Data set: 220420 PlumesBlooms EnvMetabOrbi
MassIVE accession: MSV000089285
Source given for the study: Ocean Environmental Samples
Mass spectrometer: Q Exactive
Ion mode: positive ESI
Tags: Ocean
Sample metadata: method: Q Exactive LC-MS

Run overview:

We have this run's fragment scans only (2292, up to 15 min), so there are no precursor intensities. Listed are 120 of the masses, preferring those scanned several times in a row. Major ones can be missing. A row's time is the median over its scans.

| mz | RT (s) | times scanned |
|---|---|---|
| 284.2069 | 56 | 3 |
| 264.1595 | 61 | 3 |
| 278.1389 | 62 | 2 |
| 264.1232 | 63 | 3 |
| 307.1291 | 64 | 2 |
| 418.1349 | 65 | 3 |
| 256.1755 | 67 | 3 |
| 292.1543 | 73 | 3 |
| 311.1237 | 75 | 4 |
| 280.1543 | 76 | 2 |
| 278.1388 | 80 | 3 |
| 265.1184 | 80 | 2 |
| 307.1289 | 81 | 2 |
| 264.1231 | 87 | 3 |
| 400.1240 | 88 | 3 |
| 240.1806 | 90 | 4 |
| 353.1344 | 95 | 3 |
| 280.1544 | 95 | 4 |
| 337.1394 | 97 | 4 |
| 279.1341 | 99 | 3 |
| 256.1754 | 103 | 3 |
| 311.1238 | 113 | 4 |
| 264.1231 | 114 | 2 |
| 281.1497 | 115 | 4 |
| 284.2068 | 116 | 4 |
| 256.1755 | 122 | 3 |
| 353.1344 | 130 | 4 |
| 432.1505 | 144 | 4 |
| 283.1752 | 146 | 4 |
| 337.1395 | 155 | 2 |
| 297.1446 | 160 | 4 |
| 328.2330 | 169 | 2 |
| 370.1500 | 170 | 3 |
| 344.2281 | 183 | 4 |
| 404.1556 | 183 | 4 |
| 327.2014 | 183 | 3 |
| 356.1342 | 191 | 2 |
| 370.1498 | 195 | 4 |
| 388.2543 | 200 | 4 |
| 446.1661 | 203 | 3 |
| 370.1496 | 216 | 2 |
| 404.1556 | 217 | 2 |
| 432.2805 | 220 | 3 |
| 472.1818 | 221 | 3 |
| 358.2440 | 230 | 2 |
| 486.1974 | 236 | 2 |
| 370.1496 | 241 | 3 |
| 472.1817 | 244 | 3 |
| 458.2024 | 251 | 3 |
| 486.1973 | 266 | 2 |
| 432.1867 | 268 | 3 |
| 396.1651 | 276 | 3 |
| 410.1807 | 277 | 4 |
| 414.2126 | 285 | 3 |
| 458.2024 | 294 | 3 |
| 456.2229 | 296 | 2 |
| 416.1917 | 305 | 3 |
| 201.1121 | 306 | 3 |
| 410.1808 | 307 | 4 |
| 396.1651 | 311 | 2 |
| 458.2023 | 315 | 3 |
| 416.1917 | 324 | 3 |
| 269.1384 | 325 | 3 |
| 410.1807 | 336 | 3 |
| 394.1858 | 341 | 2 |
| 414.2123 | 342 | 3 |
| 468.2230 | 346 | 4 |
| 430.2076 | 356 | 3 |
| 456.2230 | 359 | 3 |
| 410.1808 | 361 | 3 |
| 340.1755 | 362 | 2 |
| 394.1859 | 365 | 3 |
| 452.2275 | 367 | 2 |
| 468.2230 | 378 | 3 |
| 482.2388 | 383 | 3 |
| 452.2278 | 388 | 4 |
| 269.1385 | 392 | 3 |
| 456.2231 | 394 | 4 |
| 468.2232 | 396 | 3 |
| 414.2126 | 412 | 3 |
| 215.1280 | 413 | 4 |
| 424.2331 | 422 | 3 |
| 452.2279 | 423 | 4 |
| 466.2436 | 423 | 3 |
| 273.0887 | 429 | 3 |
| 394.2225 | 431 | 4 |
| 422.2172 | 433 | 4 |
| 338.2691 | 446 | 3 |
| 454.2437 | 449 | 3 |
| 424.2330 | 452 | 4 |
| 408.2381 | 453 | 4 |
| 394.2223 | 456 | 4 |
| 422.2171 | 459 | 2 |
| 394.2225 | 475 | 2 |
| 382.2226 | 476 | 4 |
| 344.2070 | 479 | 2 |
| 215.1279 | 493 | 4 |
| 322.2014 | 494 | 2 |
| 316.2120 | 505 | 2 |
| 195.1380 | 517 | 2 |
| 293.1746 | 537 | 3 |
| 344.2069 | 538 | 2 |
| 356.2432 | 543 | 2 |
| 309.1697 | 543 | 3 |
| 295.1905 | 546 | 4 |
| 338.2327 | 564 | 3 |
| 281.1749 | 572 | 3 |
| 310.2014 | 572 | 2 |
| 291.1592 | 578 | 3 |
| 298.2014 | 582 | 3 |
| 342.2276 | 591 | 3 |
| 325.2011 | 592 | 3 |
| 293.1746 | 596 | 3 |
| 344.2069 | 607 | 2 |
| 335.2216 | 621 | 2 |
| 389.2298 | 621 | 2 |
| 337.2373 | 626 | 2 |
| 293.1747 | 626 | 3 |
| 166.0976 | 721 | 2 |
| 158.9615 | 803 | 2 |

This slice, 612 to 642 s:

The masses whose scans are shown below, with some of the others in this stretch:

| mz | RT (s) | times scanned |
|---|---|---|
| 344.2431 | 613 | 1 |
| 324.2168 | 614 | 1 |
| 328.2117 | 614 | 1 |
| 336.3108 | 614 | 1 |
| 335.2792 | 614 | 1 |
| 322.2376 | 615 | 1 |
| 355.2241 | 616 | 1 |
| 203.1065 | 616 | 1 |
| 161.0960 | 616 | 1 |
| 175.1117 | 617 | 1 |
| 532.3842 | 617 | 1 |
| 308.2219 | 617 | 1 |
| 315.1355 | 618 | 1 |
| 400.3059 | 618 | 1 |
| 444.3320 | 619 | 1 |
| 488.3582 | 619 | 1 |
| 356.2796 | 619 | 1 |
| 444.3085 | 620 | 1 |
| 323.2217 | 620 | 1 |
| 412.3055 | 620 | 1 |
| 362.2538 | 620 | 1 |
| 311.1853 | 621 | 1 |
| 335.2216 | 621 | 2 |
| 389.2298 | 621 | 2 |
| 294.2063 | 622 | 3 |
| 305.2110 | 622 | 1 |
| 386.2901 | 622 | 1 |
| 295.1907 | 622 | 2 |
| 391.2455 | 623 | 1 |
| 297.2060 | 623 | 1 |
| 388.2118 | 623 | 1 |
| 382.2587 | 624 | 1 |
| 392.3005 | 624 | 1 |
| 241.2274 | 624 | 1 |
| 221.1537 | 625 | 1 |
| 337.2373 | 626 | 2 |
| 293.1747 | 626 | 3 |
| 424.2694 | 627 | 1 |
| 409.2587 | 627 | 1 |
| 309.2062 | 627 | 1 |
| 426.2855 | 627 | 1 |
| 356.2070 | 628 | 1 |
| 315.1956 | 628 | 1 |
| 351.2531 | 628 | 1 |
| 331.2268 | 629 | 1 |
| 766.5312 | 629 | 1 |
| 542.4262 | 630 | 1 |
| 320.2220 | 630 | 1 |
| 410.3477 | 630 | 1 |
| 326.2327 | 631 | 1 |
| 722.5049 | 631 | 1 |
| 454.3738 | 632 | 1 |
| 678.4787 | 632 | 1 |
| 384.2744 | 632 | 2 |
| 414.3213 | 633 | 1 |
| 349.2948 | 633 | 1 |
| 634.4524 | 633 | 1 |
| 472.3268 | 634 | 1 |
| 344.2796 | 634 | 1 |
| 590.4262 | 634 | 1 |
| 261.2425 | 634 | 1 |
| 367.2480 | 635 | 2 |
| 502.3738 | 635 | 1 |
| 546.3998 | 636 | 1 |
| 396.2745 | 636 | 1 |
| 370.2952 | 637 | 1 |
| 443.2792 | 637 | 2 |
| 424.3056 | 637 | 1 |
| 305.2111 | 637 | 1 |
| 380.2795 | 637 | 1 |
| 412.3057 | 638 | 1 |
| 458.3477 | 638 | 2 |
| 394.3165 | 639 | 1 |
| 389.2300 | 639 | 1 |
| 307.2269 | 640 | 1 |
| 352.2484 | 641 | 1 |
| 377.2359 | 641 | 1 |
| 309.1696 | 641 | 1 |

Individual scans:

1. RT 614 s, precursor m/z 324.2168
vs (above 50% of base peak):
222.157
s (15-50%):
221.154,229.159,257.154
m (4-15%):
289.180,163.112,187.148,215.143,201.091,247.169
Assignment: Precursor loses H2O + NH3 to 289.180. Ion formula probably C18H30NO4+. Confidence 0.57.
Candidates for C18H26O4 [M+NH4]+, with the chance of each: COC(=O)CCC1(C)C(C)CCC23COC(=O)C2=CCCC31, p=0.13; none of these, p=0.87

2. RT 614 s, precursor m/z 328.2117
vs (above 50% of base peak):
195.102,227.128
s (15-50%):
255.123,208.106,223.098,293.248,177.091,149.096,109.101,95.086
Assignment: Ion formula probably C17H30NO5+. Confidence 0.80.

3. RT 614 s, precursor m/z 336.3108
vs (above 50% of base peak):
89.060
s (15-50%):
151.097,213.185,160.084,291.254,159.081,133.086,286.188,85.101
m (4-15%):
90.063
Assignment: Precursor loses C2H7N to 291.254. [M+NH4]+ of C18H38O4; a weak lead is Triethylene Glycol Monododecyl Ether, CCCCCCCCCCCCOCCOCCOCCO or something close to it. Confidence 0.61. Class: Organooxygen compounds.

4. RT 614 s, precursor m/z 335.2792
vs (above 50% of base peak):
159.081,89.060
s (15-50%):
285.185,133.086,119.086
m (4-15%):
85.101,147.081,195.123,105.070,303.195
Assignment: Ion formula probably C18H39O5+.

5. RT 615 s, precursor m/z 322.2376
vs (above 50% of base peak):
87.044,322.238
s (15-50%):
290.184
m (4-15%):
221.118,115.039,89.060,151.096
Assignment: Composition C19H32NO3+; not identified further. Confidence 0.98.

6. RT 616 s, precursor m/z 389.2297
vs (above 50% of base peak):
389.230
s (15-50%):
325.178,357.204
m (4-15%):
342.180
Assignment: Precursor loses CH4O to 357.204. Likely formula C21H34O5 ([M+Na]+, ion C21H34NaO5+). This ion alone may not settle the call. Confidence 0.83.

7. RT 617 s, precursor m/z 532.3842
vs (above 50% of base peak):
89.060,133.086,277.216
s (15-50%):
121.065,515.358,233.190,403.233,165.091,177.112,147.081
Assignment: Precursor loses NH3 to 515.358. [M+NH4]+ of C28H50O8, probably CC(C)(C)CC(C)(C)c1ccc(OCCOCCOCCOCCOCCOCCOCCO)cc1. Confidence 0.74. Class: Benzene and substituted derivatives.
Candidates for C28H50O8 [M+NH4]+, with the chance of each: CC(C)(C)CC(C)(C)c1ccc(OCCOCCOCCOCCOCCOCCOCCO)cc1, p=0.74; none of these, p=0.26

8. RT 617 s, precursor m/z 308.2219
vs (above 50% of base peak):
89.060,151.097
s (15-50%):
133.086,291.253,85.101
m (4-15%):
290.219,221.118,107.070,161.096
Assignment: Ion formula probably C18H30NO3+. A better scan would help confirm this. Confidence 0.83.

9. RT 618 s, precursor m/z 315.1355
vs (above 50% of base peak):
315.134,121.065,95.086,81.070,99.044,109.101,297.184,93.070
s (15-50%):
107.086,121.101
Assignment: Ion formula probably C17H24KO3+. This ion alone may not settle the call. Confidence 0.90.

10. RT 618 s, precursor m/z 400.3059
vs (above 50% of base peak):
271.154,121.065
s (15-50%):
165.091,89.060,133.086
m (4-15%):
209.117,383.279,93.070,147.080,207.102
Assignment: [M+NH4]+ of C22H38O5, probably Triton X-45(n=4), CC(C)(C)CC(C)(C)c1ccc(OCCOCCOCCOCCO)cc1. Confidence 0.79. Class: Benzene and substituted derivatives.
Candidates for C22H38O5 [M+NH4]+, with the chance of each: Triton X-45(n=4), CC(C)(C)CC(C)(C)c1ccc(OCCOCCOCCOCCO)cc1, p=0.79; none of these, p=0.21

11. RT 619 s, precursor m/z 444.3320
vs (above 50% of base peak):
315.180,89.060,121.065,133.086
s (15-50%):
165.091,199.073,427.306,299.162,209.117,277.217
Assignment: Precursor loses NH3 to 427.306. [M+NH4]+ of C24H42O6; a weak lead is CC(C)(C)CC(C)(C)c1ccc(OCCOCCOCCOCCOCCO)cc1 or something close to it. Confidence 0.52. Class: Benzene and substituted derivatives.
Candidates for C24H42O6 [M+NH4]+, with the chance of each: CC(C)(C)CC(C)(C)c1ccc(OCCOCCOCCOCCOCCO)cc1, p=0.35; none of these, p=0.65

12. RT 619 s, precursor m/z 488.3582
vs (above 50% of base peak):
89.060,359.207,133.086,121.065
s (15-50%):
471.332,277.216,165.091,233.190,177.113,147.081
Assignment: Precursor loses NH3 to 471.332. [M+NH4]+ of C26H46O7, probably CC(C)(C)CC(C)(C)c1ccc(OCCOCCOCCOCCOCCOCCO)cc1. Confidence 0.76. Class: Benzene and substituted derivatives.
Candidates for C26H46O7 [M+NH4]+, with the chance of each: CC(C)(C)CC(C)(C)c1ccc(OCCOCCOCCOCCOCCOCCO)cc1, p=0.76; none of these, p=0.24

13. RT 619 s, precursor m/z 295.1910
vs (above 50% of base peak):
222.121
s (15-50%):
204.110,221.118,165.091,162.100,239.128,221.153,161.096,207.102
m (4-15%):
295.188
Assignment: Precursor loses C4H8 to 239.128. Likely formula C17H26O4 ([M+H]+, ion C17H27O4+). Much of the strong signal is not assigned to this ion.

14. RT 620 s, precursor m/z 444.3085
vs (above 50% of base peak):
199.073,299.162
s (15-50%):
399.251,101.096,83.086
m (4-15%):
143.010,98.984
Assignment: Precursor loses C2H7N to 399.251. Likely formula C20H43O7P ([M+NH4]+, ion C20H47NO7P+). Confidence 0.85.
Candidates for C20H43O7P [M+NH4]+, with the chance of each: CCCCCCOCCOP(=O)(OCCOCCCC)OCCOCCCC (in silico), p=0.10; none of these, p=0.90

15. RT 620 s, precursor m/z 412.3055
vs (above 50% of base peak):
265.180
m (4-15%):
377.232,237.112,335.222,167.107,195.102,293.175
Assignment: Fragments with one fitting formula: 167.107 C10H15O2+. Ranked ion formulas (unconfirmed): C23H42NO5+ 0.37. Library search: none.

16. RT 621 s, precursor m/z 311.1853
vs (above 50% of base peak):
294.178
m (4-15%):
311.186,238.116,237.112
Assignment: Composition C17H27O5+; not identified further. A better scan would help confirm this. Much of the strong signal is not assigned to this ion.

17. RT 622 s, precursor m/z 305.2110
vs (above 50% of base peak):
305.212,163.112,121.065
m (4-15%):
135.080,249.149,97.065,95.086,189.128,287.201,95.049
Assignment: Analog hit: FA 18:3;O | [M+H-H2O]+ | delta +27.9949 | +CO. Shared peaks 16, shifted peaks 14. Ion formula C19H29O3+. The link is tentative.

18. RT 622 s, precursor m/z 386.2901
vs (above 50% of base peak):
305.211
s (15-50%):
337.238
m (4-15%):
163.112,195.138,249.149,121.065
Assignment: Likely formula C21H36O5 ([M+NH4]+, ion C21H40NO5+). Confidence 0.96.

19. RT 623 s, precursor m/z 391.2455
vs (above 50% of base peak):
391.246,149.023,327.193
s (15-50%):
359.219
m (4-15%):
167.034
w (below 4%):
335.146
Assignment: Appears at about the same time as scan 18, and together they fit one molecule, C21H36O5, as [M+NH4]+ there and [M+Na]+ here. So this ion is probably C21H36NaO5+.

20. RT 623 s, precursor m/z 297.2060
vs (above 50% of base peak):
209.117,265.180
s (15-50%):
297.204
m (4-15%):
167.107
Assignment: Precursor loses CH4O to 265.180. Likely formula C17H28O4 ([M+H]+, ion C17H29O4+). Confidence 0.73.

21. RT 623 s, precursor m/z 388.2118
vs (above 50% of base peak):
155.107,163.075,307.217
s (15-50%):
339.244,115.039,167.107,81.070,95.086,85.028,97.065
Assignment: Composition C22H30NO5+; not identified further. A better scan would help confirm this. Confidence 0.94.

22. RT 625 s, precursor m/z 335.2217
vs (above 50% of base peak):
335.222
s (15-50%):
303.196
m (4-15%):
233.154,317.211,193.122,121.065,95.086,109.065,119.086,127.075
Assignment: Composition C20H31O4+; not identified further. Confidence 1.00.

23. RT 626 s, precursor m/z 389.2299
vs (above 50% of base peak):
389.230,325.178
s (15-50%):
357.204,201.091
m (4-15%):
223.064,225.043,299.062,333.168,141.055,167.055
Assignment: Precursor loses CH4O to 357.204, C4H8 to 333.168. Ion formula probably C21H34NaO5+. Confidence 0.59.

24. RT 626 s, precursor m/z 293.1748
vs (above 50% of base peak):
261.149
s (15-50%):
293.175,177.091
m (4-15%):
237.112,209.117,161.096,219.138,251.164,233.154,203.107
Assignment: Composition C17H25O4+; not identified further. Confidence 1.00.

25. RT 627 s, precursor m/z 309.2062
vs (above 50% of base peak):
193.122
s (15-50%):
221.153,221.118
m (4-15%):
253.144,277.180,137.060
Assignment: Composition C18H29O4+; not identified further. Confidence 0.99.

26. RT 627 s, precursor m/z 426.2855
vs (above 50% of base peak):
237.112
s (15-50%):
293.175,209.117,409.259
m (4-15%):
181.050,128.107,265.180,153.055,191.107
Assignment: Composition C23H40NO6+; not identified further. Confidence 0.97.

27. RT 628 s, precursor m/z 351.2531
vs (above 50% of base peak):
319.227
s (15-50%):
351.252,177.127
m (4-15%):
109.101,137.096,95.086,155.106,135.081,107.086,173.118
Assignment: Likely formula C21H34O4 ([M+H]+, ion C21H35O4+). Confidence 0.79.

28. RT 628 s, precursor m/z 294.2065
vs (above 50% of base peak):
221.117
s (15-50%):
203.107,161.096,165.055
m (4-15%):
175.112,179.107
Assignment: Composition C17H28NO3+; not identified further. Confidence 1.00. Class: Benzene and substituted derivatives.

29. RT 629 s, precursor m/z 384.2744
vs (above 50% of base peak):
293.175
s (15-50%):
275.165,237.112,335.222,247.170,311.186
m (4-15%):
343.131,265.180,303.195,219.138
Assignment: Ion formula probably C21H38NO5+. Much of the strong signal is not assigned to this ion.

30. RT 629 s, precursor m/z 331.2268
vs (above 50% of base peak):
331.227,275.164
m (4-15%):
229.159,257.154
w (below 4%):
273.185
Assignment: Composition C21H31O3+; not identified further. Confidence 1.00.

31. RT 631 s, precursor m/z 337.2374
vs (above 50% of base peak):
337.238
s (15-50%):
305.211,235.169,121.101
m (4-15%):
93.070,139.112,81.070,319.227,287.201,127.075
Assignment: Composition C20H33O4+; not identified further. Confidence 1.00.

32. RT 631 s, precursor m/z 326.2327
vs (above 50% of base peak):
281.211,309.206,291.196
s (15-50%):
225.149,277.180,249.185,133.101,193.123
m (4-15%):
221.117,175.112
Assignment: Likely formula C18H28O4 ([M+NH4]+, ion C18H32NO4+). Confidence 0.99.

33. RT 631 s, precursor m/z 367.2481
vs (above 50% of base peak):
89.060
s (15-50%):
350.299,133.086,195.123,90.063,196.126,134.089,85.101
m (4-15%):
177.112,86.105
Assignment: Likely formula C21H34O5 ([M+H]+, ion C21H35O5+). Confidence 0.82.

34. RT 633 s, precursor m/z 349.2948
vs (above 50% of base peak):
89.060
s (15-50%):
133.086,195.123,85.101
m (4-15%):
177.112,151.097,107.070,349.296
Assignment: Likely formula C19H40O5 ([M+H]+, ion C19H41O5+). Confidence 0.99. Class: Organooxygen compounds.
Candidates for C19H40O5 [M+H]+, with the chance of each: 2-[2-[2-(2-undecoxyethoxy)ethoxy]ethoxy]ethanol, CCCCCCCCCCCOCCOCCOCCOCCO, p=0.43; 2-[2-[2-[2-(3-methyldecoxy)ethoxy]ethoxy]ethoxy]ethanol, CCCCCCCC(C)CCOCCOCCOCCOCCO, p=0.06; 2-[2-[2-[2-(2-methyldecoxy)ethoxy]ethoxy]ethoxy]ethanol, CCCCCCCCC(C)COCCOCCOCCOCCO, p=0.05; 2-[2-[2-[2-(9-methyldecoxy)ethoxy]ethoxy]ethoxy]ethanol, CC(C)CCCCCCCCOCCOCCOCCOCCO, p=0.04; 2-[2-[2-[2-(4-methyldecoxy)ethoxy]ethoxy]ethoxy]ethanol, CCCCCCC(C)CCCOCCOCCOCCOCCO, p=0.03; none of these, p=0.39

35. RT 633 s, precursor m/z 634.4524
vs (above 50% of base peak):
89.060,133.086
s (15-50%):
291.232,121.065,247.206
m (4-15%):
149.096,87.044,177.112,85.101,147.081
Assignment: [M+NH4]+ of Nonoxynol-9 (C33H60O10); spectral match. CCCCCCCCCc1ccc(OCCOCCOCCOCCOCCOCCOCCOCCOCCO)cc1. Belongs to Benzenoids / Phenol ethers.

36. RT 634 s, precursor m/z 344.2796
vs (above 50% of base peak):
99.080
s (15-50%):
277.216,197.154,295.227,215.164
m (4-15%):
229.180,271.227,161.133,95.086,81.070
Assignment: Composition C19H38NO4+; not identified further. Confidence 0.99.

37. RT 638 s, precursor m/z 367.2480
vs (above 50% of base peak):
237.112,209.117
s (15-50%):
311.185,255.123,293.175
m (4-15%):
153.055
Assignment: Ion formula probably C21H35O5+. Confidence 0.87.

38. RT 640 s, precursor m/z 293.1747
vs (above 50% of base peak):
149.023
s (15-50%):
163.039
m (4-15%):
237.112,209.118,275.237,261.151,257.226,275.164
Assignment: Composition C17H25O4+; not identified further. Confidence 1.00. Class: Benzene and substituted derivatives.

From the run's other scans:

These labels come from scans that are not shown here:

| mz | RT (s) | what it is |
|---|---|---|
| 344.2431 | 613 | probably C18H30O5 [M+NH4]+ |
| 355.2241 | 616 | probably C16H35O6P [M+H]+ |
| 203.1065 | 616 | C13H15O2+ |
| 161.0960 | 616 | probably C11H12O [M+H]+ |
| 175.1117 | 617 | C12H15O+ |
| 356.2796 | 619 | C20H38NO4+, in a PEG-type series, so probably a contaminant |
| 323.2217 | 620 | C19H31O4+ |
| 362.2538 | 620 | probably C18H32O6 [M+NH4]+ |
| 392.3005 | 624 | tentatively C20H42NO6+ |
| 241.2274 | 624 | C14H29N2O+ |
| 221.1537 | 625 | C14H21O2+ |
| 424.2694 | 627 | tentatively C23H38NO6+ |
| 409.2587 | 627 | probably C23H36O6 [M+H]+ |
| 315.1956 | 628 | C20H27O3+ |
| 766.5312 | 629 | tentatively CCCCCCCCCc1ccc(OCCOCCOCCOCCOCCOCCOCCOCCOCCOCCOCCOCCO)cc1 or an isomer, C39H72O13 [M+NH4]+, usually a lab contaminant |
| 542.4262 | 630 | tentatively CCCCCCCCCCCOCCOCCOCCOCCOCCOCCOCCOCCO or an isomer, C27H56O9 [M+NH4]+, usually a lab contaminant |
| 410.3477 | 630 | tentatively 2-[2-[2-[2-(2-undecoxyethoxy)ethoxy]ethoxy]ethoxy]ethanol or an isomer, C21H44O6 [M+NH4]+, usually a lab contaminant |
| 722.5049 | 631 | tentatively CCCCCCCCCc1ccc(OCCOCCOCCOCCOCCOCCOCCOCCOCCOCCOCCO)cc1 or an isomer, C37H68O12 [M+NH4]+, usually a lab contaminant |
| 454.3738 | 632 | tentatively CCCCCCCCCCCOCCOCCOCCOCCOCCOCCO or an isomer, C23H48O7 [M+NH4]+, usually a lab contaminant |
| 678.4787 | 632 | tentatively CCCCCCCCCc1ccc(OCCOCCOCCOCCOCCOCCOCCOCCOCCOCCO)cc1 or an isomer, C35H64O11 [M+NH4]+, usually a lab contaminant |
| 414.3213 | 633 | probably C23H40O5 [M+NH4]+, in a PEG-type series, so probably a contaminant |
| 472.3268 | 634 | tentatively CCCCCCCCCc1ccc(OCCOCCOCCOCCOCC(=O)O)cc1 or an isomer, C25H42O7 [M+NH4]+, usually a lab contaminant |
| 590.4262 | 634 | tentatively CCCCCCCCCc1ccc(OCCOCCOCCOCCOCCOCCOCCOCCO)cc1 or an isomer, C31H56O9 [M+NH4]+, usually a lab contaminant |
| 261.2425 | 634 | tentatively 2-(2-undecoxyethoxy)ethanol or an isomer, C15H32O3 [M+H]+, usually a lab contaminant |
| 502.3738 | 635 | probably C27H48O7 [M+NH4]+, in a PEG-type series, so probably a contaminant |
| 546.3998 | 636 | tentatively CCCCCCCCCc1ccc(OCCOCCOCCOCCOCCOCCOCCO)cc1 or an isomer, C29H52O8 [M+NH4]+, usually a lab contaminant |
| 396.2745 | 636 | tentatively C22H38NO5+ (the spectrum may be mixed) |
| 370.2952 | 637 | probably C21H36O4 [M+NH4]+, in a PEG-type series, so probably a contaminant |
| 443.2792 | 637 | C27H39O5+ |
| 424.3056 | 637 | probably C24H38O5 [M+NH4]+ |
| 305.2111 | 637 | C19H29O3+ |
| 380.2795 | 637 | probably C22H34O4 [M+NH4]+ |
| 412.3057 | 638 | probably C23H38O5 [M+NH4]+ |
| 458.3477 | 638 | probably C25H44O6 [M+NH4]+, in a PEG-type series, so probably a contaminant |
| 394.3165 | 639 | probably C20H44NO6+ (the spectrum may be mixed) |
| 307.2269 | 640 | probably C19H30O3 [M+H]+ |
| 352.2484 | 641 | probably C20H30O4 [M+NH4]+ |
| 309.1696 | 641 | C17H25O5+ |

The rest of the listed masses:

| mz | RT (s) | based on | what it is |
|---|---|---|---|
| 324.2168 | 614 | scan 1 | tentatively C18H30NO4+ |
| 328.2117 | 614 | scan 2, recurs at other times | tentatively C17H30NO5+ (perhaps background, or a peak's tail) |
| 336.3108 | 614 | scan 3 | tentatively Triethylene Glycol Monododecyl Ether or an isomer, C18H38O4 [M+NH4]+, usually a lab contaminant |
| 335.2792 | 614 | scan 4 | tentatively C18H39O5+ |
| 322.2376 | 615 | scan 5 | C19H32NO3+ |
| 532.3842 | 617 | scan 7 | likely CC(C)(C)CC(C)(C)c1ccc(OCCOCCOCCOCCOCCOCCOCCO)cc1, C28H50O8 [M+NH4]+, usually a lab contaminant |
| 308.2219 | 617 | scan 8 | tentatively C18H30NO3+ |
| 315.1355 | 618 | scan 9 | tentatively C17H24KO3+ |
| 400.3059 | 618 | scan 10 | likely Triton X-45(n=4), C22H38O5 [M+NH4]+, usually a lab contaminant |
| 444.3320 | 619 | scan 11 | tentatively CC(C)(C)CC(C)(C)c1ccc(OCCOCCOCCOCCOCCO)cc1 or an isomer, C24H42O6 [M+NH4]+, usually a lab contaminant |
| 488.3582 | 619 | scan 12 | likely CC(C)(C)CC(C)(C)c1ccc(OCCOCCOCCOCCOCCOCCO)cc1, C26H46O7 [M+NH4]+, usually a lab contaminant |
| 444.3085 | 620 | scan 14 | probably C20H43O7P [M+NH4]+ |
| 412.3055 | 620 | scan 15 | not assigned |
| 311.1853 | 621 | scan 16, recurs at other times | probably C17H27O5+ (the spectrum may be mixed) (perhaps background, or a peak's tail) |
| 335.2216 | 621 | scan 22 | C20H31O4+ |
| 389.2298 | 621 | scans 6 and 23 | probably C21H34O5 [M+Na]+ |
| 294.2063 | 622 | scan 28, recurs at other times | C17H28NO3+ (perhaps background, or a peak's tail) |
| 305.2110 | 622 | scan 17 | C19H29O3+ |
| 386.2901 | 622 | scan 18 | probably C21H36O5 [M+NH4]+ |
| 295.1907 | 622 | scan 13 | probably C17H26O4 [M+H]+ (the spectrum may be mixed) |
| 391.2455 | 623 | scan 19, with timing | probably [M+Na]+ of the molecule that gives 386.2901 (C21H36O5) |
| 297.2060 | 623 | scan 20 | probably C17H28O4 [M+H]+ |
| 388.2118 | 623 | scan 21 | probably C22H30NO5+ |
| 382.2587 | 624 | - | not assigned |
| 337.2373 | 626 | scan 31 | C20H33O4+ |
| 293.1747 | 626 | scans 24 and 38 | C17H25O4+ |
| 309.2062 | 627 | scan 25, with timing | probably [M+H]+ of the molecule that gives 326.2327 (C18H28O4) |
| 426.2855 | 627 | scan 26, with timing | probably [M+NH4]+ of the molecule that gives 409.2587 (C23H36O6) |
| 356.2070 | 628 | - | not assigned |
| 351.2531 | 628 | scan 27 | probably C21H34O4 [M+H]+ |
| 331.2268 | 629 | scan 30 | C21H31O3+ |
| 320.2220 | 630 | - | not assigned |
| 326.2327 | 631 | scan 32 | probably C18H28O4 [M+NH4]+ |
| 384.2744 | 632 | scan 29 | tentatively C21H38NO5+ (the spectrum may be mixed) |
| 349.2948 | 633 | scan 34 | probably C19H40O5 [M+H]+ |
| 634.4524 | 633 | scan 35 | putatively Nonoxynol-9, C33H60O10 [M+NH4]+, usually a lab contaminant |
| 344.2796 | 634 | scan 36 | C19H38NO4+ |
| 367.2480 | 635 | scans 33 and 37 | probably C21H34O5 [M+H]+ |
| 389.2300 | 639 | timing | probably [M+Na]+ of the molecule that gives 367.2480 (C21H34O5) |
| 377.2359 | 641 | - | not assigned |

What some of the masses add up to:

- At 622 s, 2 masses probably come from one molecule, C21H36O5: 386.2901 [M+NH4]+ and 391.2455 [M+Na]+.
- At 627 s, 2 masses probably come from one molecule, C23H36O6: 409.2587 [M+H]+ and 426.2855 [M+NH4]+.
- At 631 s, 2 masses probably come from one molecule, C18H28O4: 326.2327 [M+NH4]+ and 309.2062 [M+H]+.
- At 635 s, 2 masses probably come from one molecule, C21H34O5: 367.2480 [M+H]+ and 389.2300 [M+Na]+.